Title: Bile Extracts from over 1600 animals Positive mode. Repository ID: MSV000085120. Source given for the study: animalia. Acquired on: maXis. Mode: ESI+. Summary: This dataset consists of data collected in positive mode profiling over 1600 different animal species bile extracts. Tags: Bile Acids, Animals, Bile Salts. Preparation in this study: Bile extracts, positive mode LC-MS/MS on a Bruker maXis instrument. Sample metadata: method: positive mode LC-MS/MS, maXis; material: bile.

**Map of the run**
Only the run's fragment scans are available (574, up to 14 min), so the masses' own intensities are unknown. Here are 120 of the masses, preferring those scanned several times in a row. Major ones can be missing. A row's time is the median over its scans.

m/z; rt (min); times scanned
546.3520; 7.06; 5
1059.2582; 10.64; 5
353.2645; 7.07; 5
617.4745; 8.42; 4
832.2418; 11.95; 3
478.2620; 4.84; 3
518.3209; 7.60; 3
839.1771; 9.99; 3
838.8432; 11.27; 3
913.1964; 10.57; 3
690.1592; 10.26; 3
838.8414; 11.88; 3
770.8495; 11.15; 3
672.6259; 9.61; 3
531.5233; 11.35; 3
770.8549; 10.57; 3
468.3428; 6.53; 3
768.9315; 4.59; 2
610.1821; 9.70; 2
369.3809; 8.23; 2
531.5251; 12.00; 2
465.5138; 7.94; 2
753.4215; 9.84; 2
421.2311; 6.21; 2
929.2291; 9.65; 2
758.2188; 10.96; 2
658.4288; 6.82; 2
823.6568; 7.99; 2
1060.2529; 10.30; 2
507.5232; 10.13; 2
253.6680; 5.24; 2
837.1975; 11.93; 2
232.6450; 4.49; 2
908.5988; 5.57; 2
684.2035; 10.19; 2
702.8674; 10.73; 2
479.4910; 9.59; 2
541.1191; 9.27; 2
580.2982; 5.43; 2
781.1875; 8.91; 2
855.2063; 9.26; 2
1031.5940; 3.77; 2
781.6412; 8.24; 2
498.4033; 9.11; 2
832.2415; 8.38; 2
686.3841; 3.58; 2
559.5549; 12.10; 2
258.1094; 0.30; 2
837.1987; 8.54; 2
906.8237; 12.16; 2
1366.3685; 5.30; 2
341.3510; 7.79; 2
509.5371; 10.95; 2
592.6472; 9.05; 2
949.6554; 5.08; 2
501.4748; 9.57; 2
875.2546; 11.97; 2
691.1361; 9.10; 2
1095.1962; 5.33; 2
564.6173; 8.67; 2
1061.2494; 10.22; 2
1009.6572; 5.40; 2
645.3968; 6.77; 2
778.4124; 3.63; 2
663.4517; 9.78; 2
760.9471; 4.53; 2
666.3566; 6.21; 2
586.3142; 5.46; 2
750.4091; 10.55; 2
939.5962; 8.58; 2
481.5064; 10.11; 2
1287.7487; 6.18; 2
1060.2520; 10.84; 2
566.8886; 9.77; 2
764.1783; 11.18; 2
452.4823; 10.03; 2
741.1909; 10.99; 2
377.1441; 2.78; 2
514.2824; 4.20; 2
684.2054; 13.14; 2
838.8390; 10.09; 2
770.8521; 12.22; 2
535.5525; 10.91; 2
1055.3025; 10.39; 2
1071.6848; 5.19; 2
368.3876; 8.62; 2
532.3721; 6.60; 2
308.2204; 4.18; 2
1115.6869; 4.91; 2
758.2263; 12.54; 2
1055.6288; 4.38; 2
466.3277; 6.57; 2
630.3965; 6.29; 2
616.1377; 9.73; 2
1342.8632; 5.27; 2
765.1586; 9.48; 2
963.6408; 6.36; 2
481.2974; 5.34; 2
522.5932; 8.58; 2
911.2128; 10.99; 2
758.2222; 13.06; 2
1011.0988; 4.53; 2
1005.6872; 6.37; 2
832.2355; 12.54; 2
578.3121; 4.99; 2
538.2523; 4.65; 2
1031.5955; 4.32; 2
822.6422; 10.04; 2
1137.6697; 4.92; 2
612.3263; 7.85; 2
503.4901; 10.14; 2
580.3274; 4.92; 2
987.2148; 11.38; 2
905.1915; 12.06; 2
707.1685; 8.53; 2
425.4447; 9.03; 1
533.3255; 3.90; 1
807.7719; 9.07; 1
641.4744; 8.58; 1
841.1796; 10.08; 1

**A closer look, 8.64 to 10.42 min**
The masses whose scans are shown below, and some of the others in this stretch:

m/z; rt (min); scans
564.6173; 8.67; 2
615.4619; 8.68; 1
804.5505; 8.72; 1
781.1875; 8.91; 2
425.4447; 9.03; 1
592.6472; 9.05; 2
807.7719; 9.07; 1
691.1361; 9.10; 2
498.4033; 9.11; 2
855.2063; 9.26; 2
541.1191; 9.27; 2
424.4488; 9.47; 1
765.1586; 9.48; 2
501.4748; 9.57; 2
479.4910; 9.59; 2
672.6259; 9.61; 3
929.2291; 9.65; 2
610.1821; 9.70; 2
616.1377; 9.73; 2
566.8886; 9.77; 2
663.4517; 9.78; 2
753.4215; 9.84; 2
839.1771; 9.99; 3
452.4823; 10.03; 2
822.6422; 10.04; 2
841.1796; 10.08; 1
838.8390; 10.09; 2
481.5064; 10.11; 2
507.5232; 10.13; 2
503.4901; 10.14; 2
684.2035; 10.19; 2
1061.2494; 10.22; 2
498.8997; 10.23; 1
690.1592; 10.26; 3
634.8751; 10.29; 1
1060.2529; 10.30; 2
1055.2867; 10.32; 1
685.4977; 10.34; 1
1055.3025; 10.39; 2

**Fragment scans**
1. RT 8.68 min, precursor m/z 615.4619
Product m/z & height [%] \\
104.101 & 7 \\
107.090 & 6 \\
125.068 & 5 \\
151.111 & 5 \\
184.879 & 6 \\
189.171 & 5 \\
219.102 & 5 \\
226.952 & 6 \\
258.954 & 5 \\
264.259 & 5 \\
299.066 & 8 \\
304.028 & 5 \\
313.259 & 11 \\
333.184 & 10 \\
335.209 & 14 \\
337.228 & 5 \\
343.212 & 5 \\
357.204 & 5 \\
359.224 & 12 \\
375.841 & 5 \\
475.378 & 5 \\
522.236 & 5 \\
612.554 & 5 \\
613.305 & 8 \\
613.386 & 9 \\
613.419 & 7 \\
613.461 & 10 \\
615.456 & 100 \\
Best ion formula, uncertain: C38H63O6+.

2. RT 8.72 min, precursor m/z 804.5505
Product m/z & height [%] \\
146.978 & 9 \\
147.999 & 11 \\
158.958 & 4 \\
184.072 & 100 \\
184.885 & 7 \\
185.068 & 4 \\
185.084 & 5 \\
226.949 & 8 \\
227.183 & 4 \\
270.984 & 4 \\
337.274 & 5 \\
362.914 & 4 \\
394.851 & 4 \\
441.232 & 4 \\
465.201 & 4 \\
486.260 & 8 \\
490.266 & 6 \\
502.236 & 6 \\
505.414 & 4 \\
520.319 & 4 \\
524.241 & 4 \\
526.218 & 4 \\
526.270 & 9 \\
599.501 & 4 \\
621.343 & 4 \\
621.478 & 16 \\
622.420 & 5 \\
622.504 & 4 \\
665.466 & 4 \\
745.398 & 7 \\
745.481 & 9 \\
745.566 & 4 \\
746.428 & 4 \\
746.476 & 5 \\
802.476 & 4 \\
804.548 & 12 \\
Probably PC 38:7, C46H78NO8P, as [M+H]+. (p = 0.84).
Assigned peaks: m/z 184.072 C5H15NO4P+; m/z 337.274 C21H37O3+; m/z 465.201 C24H34O7P+; m/z 486.260 C24H41NO7P+; m/z 599.501 C39H67O4+; m/z 622.420 C35H61NO6P+; m/z 745.481 C43H70O8P+; m/z 746.476 C42H69NO8P+; m/z 804.548 C46H79NO8P+ (precursor)

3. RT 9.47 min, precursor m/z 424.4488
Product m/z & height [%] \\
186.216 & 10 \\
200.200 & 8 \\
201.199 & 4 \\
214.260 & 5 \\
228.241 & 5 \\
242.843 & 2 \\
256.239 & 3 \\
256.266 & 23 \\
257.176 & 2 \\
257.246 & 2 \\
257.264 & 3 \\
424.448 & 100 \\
Best ion formula, uncertain: C28H58NO+.

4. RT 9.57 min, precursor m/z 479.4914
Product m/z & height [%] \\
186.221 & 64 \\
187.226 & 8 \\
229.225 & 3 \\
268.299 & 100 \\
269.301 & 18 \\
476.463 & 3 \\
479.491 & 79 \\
C31H63N2O+; most likely C31H62N2O as [M+H]+. No structure assigned. (p = 0.94).
Assigned peaks: m/z 186.221 C12H28N+; m/z 268.299 C18H38N+; m/z 479.491 C31H63N2O+ (precursor)
Chance of each structure for C31H62N2O [M+H]+: CCCCCCCCC=CCCCCCCCCNC(=O)NCCCCCCCCCCCC (in silico), p=0.18; other, p=0.82

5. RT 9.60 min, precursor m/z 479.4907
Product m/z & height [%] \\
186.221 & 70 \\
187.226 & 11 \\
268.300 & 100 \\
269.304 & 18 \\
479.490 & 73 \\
C31H63N2O+; most likely C31H62N2O as [M+H]+. No structure assigned. (p = 0.93).
Assigned peaks: m/z 186.221 C12H28N+; m/z 268.300 C18H38N+; m/z 479.490 C31H63N2O+ (precursor)
Chance of each structure for C31H62N2O [M+H]+: CCCCCCCCC=CCCCCCCCCNC(=O)NCCCCCCCCCCCC (in silico), p=0.18; other, p=0.82

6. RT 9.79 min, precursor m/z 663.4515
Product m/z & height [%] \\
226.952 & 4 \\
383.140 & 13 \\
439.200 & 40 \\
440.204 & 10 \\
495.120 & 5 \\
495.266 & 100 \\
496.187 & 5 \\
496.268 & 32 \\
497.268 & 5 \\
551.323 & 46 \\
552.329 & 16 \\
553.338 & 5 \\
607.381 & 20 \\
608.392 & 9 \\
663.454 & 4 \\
Level 3: C42H63O4P | [M+H]+ | Tris(2,4-di-tert-butylphenyl)phosphate or isomer | CC(C)(C)c1ccc(OP(=O)(Oc2ccc(C(C)(C)C)cc2C(C)(C)C)Oc2ccc(C(C)(C)C)cc2C(C)(C)C)c(C(C)(C)C)c1. (Organic acids and derivatives > Organic phosphoric acids and derivatives).
Assigned peaks: m/z 383.140 C22H24O4P+; m/z 439.200 C26H32O4P+; m/z 495.266 C30H40O4P+; m/z 553.338 C34H50O4P+; m/z 663.454 C42H64O4P+ (precursor)

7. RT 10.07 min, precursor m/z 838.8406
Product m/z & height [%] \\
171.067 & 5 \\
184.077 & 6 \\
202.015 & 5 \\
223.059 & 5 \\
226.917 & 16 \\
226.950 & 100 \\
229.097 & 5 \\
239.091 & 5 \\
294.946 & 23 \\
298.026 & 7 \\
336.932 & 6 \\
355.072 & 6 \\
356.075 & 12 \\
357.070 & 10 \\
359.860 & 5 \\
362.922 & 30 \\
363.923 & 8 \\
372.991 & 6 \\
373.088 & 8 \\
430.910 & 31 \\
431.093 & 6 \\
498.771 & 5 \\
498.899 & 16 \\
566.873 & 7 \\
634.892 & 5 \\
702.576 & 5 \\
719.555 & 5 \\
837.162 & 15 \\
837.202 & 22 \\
Reads as salt cluster ion. A better scan would help confirm this. (p = 0.88)

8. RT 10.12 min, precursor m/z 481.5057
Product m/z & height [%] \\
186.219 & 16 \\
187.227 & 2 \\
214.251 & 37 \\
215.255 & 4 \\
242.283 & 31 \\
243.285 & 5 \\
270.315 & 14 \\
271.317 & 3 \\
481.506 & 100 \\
C31H65N2O+; most likely C31H64N2O as [M+H]+. No structure assigned. (p = 0.88).
Assigned peaks: m/z 186.219 C12H28N+; m/z 214.251 C14H32N+; m/z 242.283 C16H36N+; m/z 270.315 C18H40N+; m/z 481.506 C31H65N2O+ (precursor)
Chance of each structure for C31H64N2O [M+H]+: 1-dodecyl-3-octadecylurea, CCCCCCCCCCCCCCCCCCNC(=O)NCCCCCCCCCCCC, p=0.21; CCCCCCCCCCCCCCCCNC(=O)NCCCCCCCCCCCCCC (in silico), p=0.17; other, p=0.62

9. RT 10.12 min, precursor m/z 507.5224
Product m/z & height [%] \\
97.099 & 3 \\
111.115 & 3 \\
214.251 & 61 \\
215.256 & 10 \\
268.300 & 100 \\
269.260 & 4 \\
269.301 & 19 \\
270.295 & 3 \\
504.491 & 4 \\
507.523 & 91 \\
C33H67N2O+; most likely C33H66N2O as [M+H]+. No structure assigned. A better scan would help confirm this. (p = 0.87).
Assigned peaks: m/z 214.251 C14H32N+; m/z 268.300 C18H38N+; m/z 507.523 C33H67N2O+ (precursor)
Chance of each structure for C33H66N2O [M+H]+: CCCCCCCCC=CCCCCCCCCNC(=O)NCCCCCCCCCCCCCC (in silico), p=0.16; other, p=0.84

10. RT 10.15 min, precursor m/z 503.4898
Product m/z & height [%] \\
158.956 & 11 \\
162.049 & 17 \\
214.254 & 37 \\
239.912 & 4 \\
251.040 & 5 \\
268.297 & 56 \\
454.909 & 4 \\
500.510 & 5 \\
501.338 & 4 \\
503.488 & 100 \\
Comes out with scan 8, and together they fit one molecule, C31H64N2O, as [M+H]+ there and [M+Na]+ here. That would make the ion C31H64N2NaO+.

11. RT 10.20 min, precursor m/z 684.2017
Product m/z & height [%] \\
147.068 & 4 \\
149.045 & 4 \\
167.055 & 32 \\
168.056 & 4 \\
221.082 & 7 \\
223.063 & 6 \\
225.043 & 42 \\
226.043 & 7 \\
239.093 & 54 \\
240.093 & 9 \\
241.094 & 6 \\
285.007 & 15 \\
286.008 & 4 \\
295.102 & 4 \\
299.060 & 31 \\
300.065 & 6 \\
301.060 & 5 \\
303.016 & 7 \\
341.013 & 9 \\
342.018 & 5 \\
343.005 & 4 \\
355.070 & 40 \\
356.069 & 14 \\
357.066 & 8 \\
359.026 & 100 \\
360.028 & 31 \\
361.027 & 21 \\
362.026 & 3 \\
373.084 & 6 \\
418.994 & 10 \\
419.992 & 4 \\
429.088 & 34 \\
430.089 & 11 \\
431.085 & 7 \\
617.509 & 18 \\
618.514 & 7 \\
Reads as siloxane background ion. (p = 0.95)

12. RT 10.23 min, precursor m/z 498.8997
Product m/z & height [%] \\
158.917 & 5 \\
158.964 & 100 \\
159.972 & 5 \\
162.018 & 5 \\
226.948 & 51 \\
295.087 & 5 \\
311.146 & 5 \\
Reads as salt cluster ion. (p = 0.80)

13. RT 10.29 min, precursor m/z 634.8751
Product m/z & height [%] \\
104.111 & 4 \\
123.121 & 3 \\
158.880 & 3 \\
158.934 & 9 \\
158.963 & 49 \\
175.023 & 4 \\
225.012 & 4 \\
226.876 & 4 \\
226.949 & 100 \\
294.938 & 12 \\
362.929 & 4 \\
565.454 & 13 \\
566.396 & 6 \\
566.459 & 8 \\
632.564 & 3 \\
Reads as salt cluster ion. (p = 0.80)

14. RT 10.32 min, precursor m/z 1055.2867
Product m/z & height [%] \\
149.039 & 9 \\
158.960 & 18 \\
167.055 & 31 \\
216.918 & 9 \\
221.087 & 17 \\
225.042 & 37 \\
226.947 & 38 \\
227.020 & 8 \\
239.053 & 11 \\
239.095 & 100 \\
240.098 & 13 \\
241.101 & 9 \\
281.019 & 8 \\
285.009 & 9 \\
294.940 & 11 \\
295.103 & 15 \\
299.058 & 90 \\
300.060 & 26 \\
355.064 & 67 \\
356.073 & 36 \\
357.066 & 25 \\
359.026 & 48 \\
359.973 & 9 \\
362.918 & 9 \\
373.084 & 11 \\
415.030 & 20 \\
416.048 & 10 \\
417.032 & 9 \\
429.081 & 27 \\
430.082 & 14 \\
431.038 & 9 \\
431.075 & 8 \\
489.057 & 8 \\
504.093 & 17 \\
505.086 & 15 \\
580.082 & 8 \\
Reads as siloxane background ion. (p = 0.95)

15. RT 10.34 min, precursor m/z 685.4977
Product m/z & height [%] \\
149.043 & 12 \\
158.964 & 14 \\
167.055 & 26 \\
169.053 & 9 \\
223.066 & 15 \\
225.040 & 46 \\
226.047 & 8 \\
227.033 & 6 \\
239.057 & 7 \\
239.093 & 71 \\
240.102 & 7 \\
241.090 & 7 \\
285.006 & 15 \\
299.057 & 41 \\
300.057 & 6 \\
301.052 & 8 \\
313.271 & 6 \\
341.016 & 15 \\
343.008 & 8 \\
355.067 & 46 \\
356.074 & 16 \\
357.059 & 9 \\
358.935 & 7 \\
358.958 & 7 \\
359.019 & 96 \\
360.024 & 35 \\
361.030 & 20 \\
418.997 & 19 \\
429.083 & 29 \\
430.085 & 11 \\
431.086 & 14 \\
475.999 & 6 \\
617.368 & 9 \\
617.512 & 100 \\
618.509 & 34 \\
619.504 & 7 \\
Reads as siloxane background ion. A better scan would help confirm this. (p = 0.89)

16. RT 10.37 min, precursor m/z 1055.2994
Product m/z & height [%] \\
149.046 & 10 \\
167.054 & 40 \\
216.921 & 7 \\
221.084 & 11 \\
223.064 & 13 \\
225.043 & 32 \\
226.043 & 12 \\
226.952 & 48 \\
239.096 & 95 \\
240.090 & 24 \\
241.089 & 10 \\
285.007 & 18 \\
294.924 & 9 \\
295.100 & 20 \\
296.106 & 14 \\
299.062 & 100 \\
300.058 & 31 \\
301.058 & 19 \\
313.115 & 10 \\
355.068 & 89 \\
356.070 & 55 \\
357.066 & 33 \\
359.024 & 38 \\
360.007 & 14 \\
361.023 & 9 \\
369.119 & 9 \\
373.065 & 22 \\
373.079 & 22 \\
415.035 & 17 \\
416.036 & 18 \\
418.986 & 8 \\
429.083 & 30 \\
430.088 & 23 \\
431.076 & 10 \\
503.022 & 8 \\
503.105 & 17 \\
Reads as siloxane background ion. (p = 0.95)

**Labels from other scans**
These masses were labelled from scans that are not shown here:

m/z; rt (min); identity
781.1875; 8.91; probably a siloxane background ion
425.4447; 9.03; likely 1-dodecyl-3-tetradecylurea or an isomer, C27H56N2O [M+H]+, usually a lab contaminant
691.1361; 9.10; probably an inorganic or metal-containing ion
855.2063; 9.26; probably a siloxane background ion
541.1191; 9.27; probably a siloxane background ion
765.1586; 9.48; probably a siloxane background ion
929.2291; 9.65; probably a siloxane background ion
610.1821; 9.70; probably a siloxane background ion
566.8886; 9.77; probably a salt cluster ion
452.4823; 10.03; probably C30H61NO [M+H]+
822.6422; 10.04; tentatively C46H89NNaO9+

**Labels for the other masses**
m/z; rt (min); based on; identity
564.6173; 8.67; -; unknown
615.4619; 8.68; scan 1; tentatively C38H63O6+
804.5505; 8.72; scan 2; likely PC 38:7, C46H78NO8P [M+H]+
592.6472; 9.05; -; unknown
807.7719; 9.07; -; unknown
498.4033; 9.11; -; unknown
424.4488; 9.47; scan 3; tentatively C28H58NO+
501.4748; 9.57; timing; probably [M+Na]+ of the molecule that gives 479.4910 (C31H62N2O)
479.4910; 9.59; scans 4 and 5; probably C31H62N2O [M+H]+
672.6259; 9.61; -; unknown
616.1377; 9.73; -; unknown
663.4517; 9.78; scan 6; tentatively Tris(2,4-di-tert-butylphenyl)phosphate or an isomer, C42H63O4P [M+H]+, usually a lab contaminant
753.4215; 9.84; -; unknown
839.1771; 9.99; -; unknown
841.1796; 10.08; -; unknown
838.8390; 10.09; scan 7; probably a salt cluster ion
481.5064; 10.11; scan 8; probably C31H64N2O [M+H]+
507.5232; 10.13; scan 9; probably C33H66N2O [M+H]+
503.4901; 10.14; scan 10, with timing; probably [M+Na]+ of the molecule that gives 481.5064 (C31H64N2O)
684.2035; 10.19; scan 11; probably a siloxane background ion
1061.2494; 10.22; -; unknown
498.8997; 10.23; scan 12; probably a salt cluster ion
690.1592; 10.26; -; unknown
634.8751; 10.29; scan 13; probably a salt cluster ion
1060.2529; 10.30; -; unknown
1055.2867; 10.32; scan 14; probably a siloxane background ion
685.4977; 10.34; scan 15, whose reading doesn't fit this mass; unknown
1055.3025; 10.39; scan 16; probably a siloxane background ion

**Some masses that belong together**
- At 9.59 min, 2 masses probably come from one molecule, C31H62N2O: 479.4910 [M+H]+ and 501.4748 [M+Na]+.
- At 10.11 min, 2 masses probably come from one molecule, C31H64N2O: 481.5064 [M+H]+ and 503.4901 [M+Na]+.